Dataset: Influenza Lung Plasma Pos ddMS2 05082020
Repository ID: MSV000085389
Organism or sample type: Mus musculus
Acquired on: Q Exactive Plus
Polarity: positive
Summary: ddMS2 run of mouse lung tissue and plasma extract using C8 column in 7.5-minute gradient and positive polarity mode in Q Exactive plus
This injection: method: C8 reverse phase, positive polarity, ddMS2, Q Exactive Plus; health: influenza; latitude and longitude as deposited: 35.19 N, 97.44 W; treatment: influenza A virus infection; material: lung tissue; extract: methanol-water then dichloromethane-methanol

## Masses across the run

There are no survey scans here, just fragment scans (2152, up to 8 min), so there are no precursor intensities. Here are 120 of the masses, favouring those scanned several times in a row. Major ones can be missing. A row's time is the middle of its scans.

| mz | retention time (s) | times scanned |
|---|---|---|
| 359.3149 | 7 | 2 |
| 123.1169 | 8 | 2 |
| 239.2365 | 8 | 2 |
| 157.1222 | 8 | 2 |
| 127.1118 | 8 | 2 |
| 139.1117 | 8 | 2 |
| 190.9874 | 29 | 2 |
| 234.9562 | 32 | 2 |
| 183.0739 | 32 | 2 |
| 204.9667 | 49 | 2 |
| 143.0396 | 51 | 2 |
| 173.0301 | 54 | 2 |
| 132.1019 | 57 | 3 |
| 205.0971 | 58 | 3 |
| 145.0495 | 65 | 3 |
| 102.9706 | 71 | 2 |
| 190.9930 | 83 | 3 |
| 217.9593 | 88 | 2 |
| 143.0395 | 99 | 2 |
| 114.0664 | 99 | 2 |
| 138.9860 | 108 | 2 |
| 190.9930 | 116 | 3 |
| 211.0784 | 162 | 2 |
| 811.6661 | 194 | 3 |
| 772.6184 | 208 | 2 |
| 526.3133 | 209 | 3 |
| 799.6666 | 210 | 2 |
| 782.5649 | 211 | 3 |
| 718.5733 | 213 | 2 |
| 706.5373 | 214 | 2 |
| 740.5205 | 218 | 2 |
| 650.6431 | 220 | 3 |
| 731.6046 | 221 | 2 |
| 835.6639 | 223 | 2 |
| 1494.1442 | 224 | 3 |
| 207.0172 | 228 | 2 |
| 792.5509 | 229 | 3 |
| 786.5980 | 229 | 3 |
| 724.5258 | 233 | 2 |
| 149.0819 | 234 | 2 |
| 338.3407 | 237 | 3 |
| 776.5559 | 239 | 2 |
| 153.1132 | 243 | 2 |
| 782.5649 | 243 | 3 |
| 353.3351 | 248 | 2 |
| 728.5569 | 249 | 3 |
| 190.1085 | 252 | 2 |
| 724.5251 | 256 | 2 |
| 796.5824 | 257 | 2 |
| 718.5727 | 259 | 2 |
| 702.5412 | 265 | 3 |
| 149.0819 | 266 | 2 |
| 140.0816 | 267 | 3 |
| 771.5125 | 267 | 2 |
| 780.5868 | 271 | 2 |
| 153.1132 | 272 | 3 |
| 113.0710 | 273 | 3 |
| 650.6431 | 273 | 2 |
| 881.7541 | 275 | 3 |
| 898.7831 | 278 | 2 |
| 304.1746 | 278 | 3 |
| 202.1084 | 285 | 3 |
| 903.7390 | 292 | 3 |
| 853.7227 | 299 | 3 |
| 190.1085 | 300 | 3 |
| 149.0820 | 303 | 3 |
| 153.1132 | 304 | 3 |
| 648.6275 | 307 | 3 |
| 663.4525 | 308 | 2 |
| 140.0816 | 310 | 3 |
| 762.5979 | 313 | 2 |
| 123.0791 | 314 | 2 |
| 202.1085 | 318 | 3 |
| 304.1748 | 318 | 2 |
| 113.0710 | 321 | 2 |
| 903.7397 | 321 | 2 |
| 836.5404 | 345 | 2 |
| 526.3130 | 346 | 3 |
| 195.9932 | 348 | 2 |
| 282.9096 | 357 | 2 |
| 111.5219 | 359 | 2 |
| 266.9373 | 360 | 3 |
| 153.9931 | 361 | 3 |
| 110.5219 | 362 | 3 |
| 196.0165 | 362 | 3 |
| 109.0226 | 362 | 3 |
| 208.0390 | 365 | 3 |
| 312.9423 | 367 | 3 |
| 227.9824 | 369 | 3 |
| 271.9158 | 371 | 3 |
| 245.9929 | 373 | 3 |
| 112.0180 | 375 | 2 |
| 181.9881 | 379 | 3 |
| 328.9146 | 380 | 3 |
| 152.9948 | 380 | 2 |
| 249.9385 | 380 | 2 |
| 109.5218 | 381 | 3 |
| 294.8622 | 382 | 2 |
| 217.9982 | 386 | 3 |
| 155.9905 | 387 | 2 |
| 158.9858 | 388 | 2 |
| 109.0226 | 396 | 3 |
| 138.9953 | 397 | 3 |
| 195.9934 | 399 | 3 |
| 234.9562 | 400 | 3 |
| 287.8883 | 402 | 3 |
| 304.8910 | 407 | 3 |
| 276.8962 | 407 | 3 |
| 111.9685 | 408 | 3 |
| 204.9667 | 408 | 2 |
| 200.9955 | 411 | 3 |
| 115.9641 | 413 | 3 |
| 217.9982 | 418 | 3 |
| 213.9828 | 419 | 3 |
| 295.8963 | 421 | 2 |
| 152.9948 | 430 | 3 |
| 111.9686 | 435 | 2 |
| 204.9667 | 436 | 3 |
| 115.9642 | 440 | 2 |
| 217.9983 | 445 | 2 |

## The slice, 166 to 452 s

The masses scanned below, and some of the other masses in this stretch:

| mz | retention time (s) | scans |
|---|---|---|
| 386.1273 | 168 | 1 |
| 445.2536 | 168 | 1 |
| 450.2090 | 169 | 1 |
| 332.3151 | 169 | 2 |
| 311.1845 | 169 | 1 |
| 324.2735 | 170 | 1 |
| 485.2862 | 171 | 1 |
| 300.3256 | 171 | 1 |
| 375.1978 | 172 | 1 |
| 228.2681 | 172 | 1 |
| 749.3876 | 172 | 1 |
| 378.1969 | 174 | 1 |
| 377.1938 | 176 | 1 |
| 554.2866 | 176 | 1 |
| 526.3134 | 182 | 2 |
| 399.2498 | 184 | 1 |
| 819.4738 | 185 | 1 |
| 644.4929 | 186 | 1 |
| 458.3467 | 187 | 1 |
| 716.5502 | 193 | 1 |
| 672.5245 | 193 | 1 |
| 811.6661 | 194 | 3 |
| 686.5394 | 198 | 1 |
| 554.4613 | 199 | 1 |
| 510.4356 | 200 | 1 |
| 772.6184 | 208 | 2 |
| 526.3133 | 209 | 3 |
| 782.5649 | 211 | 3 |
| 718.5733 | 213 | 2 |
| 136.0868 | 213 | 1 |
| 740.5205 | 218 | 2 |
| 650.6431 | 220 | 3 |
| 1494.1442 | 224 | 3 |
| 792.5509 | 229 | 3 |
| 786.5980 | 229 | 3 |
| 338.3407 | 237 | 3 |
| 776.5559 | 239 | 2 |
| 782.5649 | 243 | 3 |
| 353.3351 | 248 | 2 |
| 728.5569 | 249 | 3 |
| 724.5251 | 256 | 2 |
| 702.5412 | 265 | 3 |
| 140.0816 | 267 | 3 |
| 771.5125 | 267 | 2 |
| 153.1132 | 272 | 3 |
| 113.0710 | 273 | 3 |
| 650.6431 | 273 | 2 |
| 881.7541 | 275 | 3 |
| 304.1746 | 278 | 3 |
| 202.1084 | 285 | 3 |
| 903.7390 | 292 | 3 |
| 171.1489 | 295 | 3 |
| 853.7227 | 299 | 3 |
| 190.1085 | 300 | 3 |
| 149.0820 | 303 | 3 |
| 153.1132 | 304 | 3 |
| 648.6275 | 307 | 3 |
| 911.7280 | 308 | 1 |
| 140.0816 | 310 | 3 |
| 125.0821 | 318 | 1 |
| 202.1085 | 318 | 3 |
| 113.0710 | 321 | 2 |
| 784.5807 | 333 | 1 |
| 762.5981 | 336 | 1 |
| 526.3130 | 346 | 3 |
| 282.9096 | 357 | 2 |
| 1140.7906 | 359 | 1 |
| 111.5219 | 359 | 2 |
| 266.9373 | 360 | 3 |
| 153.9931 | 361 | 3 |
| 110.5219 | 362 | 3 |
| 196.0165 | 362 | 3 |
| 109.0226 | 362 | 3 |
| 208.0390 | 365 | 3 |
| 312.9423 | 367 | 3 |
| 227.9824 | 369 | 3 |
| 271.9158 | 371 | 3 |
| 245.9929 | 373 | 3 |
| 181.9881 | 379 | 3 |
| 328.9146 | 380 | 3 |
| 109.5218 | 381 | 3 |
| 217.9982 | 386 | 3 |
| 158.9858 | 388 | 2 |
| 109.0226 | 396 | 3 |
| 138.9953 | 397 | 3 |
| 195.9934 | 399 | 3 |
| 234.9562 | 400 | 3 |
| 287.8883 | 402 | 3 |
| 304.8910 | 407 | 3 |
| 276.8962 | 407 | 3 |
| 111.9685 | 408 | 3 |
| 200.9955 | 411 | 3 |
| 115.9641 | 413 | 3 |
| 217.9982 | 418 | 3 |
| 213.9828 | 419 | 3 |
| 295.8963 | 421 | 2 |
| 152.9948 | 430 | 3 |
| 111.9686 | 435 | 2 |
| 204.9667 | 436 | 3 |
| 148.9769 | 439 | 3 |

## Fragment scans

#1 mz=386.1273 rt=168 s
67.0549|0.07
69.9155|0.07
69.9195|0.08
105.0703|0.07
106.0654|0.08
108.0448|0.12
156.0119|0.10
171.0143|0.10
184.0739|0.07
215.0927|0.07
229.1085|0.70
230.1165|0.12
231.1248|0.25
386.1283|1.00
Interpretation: Ion C18H20N5O3S+, likely [M+H]+ of C18H19N5O3S; structure open.
Structure candidates for C18H19N5O3S [M+H]+, most likely first: Nc1ccc(S(=O)(=O)Nc2nc3ccccc3nc2N2CCOCC2)cc1: 0.10; none of these: 0.90

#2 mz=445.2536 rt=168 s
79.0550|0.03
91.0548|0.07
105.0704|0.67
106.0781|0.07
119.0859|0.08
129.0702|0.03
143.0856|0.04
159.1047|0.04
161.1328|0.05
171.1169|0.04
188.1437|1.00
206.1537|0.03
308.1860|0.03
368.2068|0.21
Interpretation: Low-mass fragments fit 119.0859 C9H11+, 105.0704 C8H9+, 91.0548 C7H7+.

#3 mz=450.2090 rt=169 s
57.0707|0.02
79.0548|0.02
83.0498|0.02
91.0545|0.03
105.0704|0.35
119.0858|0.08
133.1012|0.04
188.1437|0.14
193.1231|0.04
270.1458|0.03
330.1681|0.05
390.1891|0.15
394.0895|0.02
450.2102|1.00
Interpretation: Candidate ion formulas, none certain: C21H33NNaO8+, score 0.20. Low-mass fragments fit 133.1012 C10H13+, 119.0858 C9H11+, 105.0704 C8H9+, 91.0545 C7H7+, 83.0498 C5H7O+.

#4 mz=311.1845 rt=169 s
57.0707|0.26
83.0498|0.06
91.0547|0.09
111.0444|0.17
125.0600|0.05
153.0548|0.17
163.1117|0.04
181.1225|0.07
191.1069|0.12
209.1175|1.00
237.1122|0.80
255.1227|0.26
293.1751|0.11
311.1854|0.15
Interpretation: Ion C17H27O5+, likely [M+H]+ of C17H26O5; structure open.

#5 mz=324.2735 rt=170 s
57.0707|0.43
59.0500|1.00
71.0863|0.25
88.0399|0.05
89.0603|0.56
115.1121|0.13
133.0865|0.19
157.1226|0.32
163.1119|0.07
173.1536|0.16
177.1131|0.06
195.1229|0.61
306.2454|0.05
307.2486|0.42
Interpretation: Ion C16H38NO5+, likely [M+NH4]+ of C16H34O5; structure open. Likely class: Organooxygen compounds. A better scan would help confirm this.
Structure candidates for C16H34O5 [M+NH4]+, most likely first: CCCCCCCCOCCOCCOCCOCCO: 0.31; none of these: 0.69

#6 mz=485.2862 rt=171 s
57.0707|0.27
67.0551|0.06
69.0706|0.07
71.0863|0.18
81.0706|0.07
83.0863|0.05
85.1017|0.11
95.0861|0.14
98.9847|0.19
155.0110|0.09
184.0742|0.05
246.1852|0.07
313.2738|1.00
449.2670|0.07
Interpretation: The ion is C22H46O9P+.

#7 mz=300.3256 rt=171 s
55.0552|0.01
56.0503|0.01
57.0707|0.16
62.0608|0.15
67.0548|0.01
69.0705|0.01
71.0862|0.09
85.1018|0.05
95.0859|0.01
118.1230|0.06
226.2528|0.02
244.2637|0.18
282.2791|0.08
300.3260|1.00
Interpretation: Ion C19H42NO+, likely [M+H]+ of C19H41NO; structure open.

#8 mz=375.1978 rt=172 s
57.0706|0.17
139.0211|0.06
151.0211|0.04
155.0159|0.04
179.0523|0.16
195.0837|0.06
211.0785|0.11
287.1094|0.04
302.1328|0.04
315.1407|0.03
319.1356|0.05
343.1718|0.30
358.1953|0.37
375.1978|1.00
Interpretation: Likely iron adduct ion: FeC18H38NOCl+.

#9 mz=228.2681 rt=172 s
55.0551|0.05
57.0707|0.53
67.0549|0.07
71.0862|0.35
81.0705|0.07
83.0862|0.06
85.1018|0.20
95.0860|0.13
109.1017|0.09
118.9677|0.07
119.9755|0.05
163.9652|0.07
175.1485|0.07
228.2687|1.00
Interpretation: Ion C15H34N+, likely [M+NH4]+ of C15H30; structure open.

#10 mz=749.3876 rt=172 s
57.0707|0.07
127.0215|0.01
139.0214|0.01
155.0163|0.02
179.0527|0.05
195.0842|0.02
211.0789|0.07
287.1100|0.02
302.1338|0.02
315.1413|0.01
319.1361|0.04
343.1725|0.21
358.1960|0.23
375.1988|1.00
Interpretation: Possibly a dimer of the ion at 375.1988. Candidate ion formulas, none certain: C35H61N2O13S+, score 0.26. Low-mass fragments fit 57.0707 C4H9+.

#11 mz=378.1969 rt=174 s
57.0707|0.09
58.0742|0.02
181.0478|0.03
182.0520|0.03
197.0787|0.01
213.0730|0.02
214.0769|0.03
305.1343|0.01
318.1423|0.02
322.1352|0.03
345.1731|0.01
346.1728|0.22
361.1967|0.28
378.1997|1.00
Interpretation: Losses from the precursor: CH4O to 346.1728. Low-mass fragments fit 57.0707 C4H9+.

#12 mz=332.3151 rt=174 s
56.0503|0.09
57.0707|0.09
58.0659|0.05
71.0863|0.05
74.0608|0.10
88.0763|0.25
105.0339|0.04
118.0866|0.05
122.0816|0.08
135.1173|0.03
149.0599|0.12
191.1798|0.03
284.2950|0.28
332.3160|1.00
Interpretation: Ion formula probably C19H42NO3+.
Structure candidates for C19H42NO3 [M]+, most likely first: CCCCCCCCCCCCCCC[N+](O)(CCO)CCO (in silico): 0.14; none of these: 0.86

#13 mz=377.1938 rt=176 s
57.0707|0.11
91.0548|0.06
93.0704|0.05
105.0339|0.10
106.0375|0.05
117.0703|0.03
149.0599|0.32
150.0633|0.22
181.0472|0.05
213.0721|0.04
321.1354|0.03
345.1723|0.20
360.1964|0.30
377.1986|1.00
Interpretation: Low-mass fragments fit 117.0703 C9H9+, 93.0704 C7H9+, 91.0548 C7H7+. Commonly read as 91.0548 (benzyl or tropylium), though other structures fit.

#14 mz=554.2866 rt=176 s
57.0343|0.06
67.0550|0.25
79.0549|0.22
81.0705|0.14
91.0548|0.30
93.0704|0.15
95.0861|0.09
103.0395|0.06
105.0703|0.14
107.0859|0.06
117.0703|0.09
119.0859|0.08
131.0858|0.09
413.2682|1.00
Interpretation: Ion formula probably C28H45NO8P+. This ion alone may not settle the call.

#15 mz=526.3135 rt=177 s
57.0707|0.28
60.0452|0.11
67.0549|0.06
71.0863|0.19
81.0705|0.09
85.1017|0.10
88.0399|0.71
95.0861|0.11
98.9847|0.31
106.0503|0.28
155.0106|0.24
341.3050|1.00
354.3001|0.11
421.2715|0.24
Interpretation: The ion is C24H49NO9P+. Likely class: Glycerophospholipids.

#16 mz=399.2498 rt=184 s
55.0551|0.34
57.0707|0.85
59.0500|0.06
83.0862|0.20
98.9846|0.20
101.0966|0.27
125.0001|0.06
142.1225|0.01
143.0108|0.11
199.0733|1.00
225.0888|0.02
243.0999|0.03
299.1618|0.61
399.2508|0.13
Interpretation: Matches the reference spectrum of Tri(butoxyethyl)phosphate. Formula C18H39O7P, ion [M+H]+, structure C(COCCCC)OP(=O)(OCCOCCCC)OCCOCCCC. Stereochemistry is not determined. Class: Organic acids and derivatives > Organic phosphoric acids and derivatives.

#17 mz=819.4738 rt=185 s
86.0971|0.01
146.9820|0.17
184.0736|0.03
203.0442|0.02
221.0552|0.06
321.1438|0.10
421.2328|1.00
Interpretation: Elutes with scan 16, and the two masses fit one molecule, C18H39O7P, as [M+H]+ there and [2M+Na]+ here. That would make the ion C36H78NaO14P2+.

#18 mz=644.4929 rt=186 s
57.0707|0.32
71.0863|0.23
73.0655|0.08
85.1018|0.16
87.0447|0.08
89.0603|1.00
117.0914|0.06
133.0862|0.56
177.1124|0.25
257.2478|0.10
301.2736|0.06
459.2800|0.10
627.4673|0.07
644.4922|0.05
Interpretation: [M+NH4]+ of C32H66O11; a weak lead is CCCCCCCCCCCCOCCOCCOCCOCCOCCOCCOCCOCCOCCOCCO or something close to it. Likely class: Organooxygen compounds.

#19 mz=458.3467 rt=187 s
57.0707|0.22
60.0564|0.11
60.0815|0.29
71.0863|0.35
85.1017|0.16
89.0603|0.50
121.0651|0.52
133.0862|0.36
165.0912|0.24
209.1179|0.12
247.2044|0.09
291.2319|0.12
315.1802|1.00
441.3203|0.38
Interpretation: The ion is C25H48NO6+. Likely class: Benzene and substituted derivatives.

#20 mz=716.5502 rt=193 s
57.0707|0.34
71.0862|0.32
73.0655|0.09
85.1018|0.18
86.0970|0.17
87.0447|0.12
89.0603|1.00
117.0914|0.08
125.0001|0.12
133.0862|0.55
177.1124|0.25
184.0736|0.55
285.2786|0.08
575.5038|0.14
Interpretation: Low-mass fragments fit 133.0862 C6H13O3+, 89.0603 C4H9O2+, 85.1018 C6H13+, 71.0862 C5H11+, 57.0707 C4H9+. Commonly read as 133.0862 (polyethylene glycol unit), 89.0603 (polyethylene glycol unit), though other structures fit.

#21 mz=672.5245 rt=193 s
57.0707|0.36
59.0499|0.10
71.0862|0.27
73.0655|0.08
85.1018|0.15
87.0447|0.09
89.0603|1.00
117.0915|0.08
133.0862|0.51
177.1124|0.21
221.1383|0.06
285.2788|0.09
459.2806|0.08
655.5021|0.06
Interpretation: [M+NH4]+ of C34H70O11; a weak lead is CCCCCCCCCCCCCCOCCOCCOCCOCCOCCOCCOCCOCCOCCOCCO or something close to it. Likely class: Organooxygen compounds.

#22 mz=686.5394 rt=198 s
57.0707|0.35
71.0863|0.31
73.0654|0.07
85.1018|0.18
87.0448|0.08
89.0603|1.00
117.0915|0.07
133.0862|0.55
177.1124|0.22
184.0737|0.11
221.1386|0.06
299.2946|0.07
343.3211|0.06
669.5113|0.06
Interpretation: [M+NH4]+ of C35H72O11; a weak lead is CCCCCCCCCCCCCCCOCCOCCOCCOCCOCCOCCOCCOCCOCCOCCO or something close to it. Likely class: Organooxygen compounds.
Structure candidates for C35H72O11 [M+NH4]+, most likely first: CCCCCCCCCCCCCCCOCCOCCOCCOCCOCCOCCOCCOCCOCCOCCO: 0.40; none of these: 0.60

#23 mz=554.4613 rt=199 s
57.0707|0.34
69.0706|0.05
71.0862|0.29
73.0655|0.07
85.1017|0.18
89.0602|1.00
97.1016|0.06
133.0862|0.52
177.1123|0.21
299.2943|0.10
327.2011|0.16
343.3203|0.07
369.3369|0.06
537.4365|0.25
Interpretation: [M+NH4]+ of C29H60O8; a weak lead is CCCCCCCCCCCCCCCOCCOCCOCCOCCOCCOCCOCCO or something close to it. Likely class: Organooxygen compounds.

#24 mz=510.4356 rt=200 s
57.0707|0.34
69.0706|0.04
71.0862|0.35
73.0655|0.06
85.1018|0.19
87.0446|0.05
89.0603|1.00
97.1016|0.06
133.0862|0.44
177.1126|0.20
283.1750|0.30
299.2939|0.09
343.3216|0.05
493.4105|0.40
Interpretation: [M+NH4]+ of C27H56O7; a weak lead is CCCCCCCCCCCCCCCOCCOCCOCCOCCOCCOCCO or something close to it. Likely class: Organooxygen compounds.

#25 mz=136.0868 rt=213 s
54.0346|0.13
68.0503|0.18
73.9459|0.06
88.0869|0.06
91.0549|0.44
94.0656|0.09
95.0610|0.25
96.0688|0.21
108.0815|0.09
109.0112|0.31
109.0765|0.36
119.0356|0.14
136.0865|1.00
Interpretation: The ion is C7H10N3+.

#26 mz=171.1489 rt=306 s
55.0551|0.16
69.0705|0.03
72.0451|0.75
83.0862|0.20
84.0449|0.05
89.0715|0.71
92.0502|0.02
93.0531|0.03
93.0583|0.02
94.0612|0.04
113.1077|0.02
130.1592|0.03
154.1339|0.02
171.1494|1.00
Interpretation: Ion C9H19N2O+, likely [M+H]+ of C9H18N2O; structure open.
Structure candidates for C9H18N2O [M+H]+, most likely first: 3-Cyclohexyl-1,1-dimethylurea, CN(C)C(=O)NC1CCCCC1: 0.27; none of these: 0.73

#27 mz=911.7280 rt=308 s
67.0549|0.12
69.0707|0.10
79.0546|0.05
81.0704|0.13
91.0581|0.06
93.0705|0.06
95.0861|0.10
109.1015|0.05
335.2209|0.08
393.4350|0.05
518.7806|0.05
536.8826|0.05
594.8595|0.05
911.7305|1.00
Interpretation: Ion formula probably C55H100NaO8+.

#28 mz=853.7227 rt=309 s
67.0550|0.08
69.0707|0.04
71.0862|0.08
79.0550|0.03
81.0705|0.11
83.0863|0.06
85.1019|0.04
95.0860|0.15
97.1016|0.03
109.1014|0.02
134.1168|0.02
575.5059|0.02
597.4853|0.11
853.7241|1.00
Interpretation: Low-mass fragments fit 95.0860 C7H11+, 83.0863 C6H11+, 81.0705 C6H9+, 71.0862 C5H11+, 67.0550 C5H7+.

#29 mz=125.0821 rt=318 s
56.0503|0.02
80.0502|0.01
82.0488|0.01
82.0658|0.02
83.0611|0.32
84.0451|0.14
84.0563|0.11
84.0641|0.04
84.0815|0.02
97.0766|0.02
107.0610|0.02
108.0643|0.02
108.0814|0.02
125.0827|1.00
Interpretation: Low-mass fragments fit 97.0766 C5H9N2+, 84.0563 C3H6N3+, 83.0611 C4H7N2+, 82.0658 C5H8N+.

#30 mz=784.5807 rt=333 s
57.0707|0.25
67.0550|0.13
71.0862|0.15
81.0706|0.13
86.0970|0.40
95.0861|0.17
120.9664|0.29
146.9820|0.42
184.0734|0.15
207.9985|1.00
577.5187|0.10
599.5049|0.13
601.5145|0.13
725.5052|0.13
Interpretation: Ion formula probably C42H84NNaO8P+. Likely class: Glycerophospholipids.

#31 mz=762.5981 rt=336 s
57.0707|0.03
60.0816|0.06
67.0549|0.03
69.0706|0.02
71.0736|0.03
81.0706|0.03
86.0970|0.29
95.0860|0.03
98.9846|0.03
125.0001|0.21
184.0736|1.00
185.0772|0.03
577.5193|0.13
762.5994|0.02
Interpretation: Lipid: PC 34:0 (C42H84NO8P, [M+H]+).

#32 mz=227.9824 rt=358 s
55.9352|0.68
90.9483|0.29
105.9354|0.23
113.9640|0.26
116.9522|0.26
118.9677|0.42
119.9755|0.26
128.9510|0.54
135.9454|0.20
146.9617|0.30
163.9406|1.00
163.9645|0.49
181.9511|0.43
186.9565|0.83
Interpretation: Reads as inorganic or metal-containing ion.

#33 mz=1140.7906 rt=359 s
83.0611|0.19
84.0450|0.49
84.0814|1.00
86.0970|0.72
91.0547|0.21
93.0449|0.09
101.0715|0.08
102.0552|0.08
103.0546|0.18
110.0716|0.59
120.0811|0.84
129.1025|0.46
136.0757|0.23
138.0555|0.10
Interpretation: Low-mass fragments fit 120.0811 C8H10N+, 110.0716 C5H8N3+, 86.0970 C5H12N+, 84.0814 C5H10N+, 84.0450 C4H6NO+. Commonly read as 120.0811 (phenylalanine immonium), 110.0716 (histidine immonium), 86.0970 (leucine or isoleucine immonium), though other structures fit.

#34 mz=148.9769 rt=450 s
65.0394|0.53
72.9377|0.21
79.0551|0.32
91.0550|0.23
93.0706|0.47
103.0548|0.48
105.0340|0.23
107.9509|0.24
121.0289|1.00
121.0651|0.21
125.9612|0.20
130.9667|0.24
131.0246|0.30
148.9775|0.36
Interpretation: Losses from the precursor: H2O to 130.9667.

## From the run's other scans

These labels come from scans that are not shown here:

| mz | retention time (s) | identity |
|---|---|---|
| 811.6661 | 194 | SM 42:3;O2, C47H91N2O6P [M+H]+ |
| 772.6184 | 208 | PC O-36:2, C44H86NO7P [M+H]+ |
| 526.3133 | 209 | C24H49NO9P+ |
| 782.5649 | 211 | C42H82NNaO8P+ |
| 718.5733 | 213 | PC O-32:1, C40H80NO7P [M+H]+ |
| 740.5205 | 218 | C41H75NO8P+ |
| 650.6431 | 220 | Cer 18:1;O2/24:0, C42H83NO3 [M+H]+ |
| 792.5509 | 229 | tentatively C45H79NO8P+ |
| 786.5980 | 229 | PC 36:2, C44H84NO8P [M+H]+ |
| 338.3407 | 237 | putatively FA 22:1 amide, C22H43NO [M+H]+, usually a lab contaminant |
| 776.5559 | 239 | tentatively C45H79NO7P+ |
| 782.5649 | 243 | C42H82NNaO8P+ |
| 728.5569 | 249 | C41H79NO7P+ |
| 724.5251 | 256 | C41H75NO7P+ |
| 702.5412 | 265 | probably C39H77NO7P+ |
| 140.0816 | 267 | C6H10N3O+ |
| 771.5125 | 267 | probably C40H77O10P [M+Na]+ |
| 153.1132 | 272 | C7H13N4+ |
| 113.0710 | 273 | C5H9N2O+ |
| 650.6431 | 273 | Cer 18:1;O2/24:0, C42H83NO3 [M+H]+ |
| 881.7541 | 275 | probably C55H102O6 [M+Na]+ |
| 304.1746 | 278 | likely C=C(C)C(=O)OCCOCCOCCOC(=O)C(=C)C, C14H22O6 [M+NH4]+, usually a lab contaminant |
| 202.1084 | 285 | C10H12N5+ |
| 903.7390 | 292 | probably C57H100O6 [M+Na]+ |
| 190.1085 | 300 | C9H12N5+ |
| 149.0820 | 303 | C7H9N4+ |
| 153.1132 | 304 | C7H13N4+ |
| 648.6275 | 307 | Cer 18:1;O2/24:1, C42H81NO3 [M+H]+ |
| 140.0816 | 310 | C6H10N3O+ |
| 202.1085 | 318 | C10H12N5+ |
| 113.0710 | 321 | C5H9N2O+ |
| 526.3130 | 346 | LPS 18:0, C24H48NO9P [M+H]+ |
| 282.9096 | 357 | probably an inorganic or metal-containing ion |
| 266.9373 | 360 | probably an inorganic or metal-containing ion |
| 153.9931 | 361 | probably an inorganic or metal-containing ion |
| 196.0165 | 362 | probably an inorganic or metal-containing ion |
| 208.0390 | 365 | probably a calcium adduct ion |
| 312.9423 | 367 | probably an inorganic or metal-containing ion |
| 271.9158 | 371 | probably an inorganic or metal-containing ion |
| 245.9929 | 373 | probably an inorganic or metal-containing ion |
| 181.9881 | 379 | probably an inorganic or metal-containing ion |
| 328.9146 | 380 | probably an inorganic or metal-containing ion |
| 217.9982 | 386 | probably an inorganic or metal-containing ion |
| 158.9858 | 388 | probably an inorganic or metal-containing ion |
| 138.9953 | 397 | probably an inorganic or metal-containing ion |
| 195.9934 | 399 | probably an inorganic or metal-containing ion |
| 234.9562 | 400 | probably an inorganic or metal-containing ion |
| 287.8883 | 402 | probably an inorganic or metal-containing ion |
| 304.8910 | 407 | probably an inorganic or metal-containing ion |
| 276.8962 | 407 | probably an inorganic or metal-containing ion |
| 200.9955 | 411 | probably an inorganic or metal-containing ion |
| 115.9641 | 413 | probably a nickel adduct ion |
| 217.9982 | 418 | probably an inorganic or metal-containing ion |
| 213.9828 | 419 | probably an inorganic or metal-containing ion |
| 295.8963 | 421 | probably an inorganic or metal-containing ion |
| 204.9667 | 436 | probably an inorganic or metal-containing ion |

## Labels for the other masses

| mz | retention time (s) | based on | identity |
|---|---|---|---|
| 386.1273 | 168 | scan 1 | probably C18H19N5O3S [M+H]+ |
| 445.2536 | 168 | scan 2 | unassigned |
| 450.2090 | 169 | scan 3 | unassigned |
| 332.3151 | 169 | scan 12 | tentatively C19H42NO3+ |
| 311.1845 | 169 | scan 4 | probably C17H26O5 [M+H]+ |
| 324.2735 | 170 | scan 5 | probably C16H34O5 [M+NH4]+ |
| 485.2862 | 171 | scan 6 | probably C22H46O9P+ |
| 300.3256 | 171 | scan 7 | probably C19H41NO [M+H]+ |
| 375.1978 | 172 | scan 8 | probably an iron adduct ion |
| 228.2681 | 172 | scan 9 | probably C15H30 [M+NH4]+ |
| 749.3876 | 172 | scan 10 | unassigned |
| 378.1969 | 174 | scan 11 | unassigned |
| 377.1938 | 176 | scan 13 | unassigned |
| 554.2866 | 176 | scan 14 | tentatively C28H45NO8P+ |
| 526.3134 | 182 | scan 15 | C24H49NO9P+ |
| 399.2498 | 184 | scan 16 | putatively Tri(butoxyethyl)phosphate, C18H39O7P [M+H]+, usually a lab contaminant |
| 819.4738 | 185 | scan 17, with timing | probably [2M+Na]+ of the molecule that gives 399.2498 (putatively Tri(butoxyethyl)phosphate), usually a lab contaminant |
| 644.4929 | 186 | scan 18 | tentatively CCCCCCCCCCCCOCCOCCOCCOCCOCCOCCOCCOCCOCCOCCO or an isomer, C32H66O11 [M+NH4]+, usually a lab contaminant |
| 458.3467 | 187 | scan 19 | C25H48NO6+ |
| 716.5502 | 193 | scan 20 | unassigned |
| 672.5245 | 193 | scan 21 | tentatively CCCCCCCCCCCCCCOCCOCCOCCOCCOCCOCCOCCOCCOCCOCCO or an isomer, C34H70O11 [M+NH4]+, usually a lab contaminant |
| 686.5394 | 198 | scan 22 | tentatively CCCCCCCCCCCCCCCOCCOCCOCCOCCOCCOCCOCCOCCOCCOCCO or an isomer, C35H72O11 [M+NH4]+, usually a lab contaminant |
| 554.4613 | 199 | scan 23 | tentatively CCCCCCCCCCCCCCCOCCOCCOCCOCCOCCOCCOCCO or an isomer, C29H60O8 [M+NH4]+, usually a lab contaminant |
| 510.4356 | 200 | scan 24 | tentatively CCCCCCCCCCCCCCCOCCOCCOCCOCCOCCOCCO or an isomer, C27H56O7 [M+NH4]+, usually a lab contaminant |
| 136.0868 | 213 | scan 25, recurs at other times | C7H10N3+ (perhaps background, or a peak's tail) |
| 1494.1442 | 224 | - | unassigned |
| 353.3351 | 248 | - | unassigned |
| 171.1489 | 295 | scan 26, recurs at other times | probably C9H18N2O [M+H]+ (perhaps background, or a peak's tail) |
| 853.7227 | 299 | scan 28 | unassigned |
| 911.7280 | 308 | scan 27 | tentatively C55H100NaO8+ |
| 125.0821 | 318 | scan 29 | unassigned |
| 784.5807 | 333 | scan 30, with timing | probably [M+Na]+ of the molecule that gives 762.5981 (PC 34:0) |
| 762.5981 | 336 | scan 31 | PC 34:0, C42H84NO8P [M+H]+ |
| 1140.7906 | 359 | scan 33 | unassigned |
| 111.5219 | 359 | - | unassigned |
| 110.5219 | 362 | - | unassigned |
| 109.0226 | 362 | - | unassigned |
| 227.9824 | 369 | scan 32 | probably an inorganic or metal-containing ion |
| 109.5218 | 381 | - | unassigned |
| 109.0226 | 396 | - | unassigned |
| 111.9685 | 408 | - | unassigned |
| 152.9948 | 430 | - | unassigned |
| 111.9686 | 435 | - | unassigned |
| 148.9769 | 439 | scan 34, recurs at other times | unassigned (perhaps background, or a peak's tail) |

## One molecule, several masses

- At 184 s, 2 masses probably come from one molecule, putatively Tri(butoxyethyl)phosphate (C18H39O7P), usually a lab contaminant: 399.2498 [M+H]+ and 819.4738 [2M+Na]+.
- At 336 s, 2 masses probably come from one molecule, PC 34:0 (C42H84NO8P): 762.5981 [M+H]+ and 784.5807 [M+Na]+.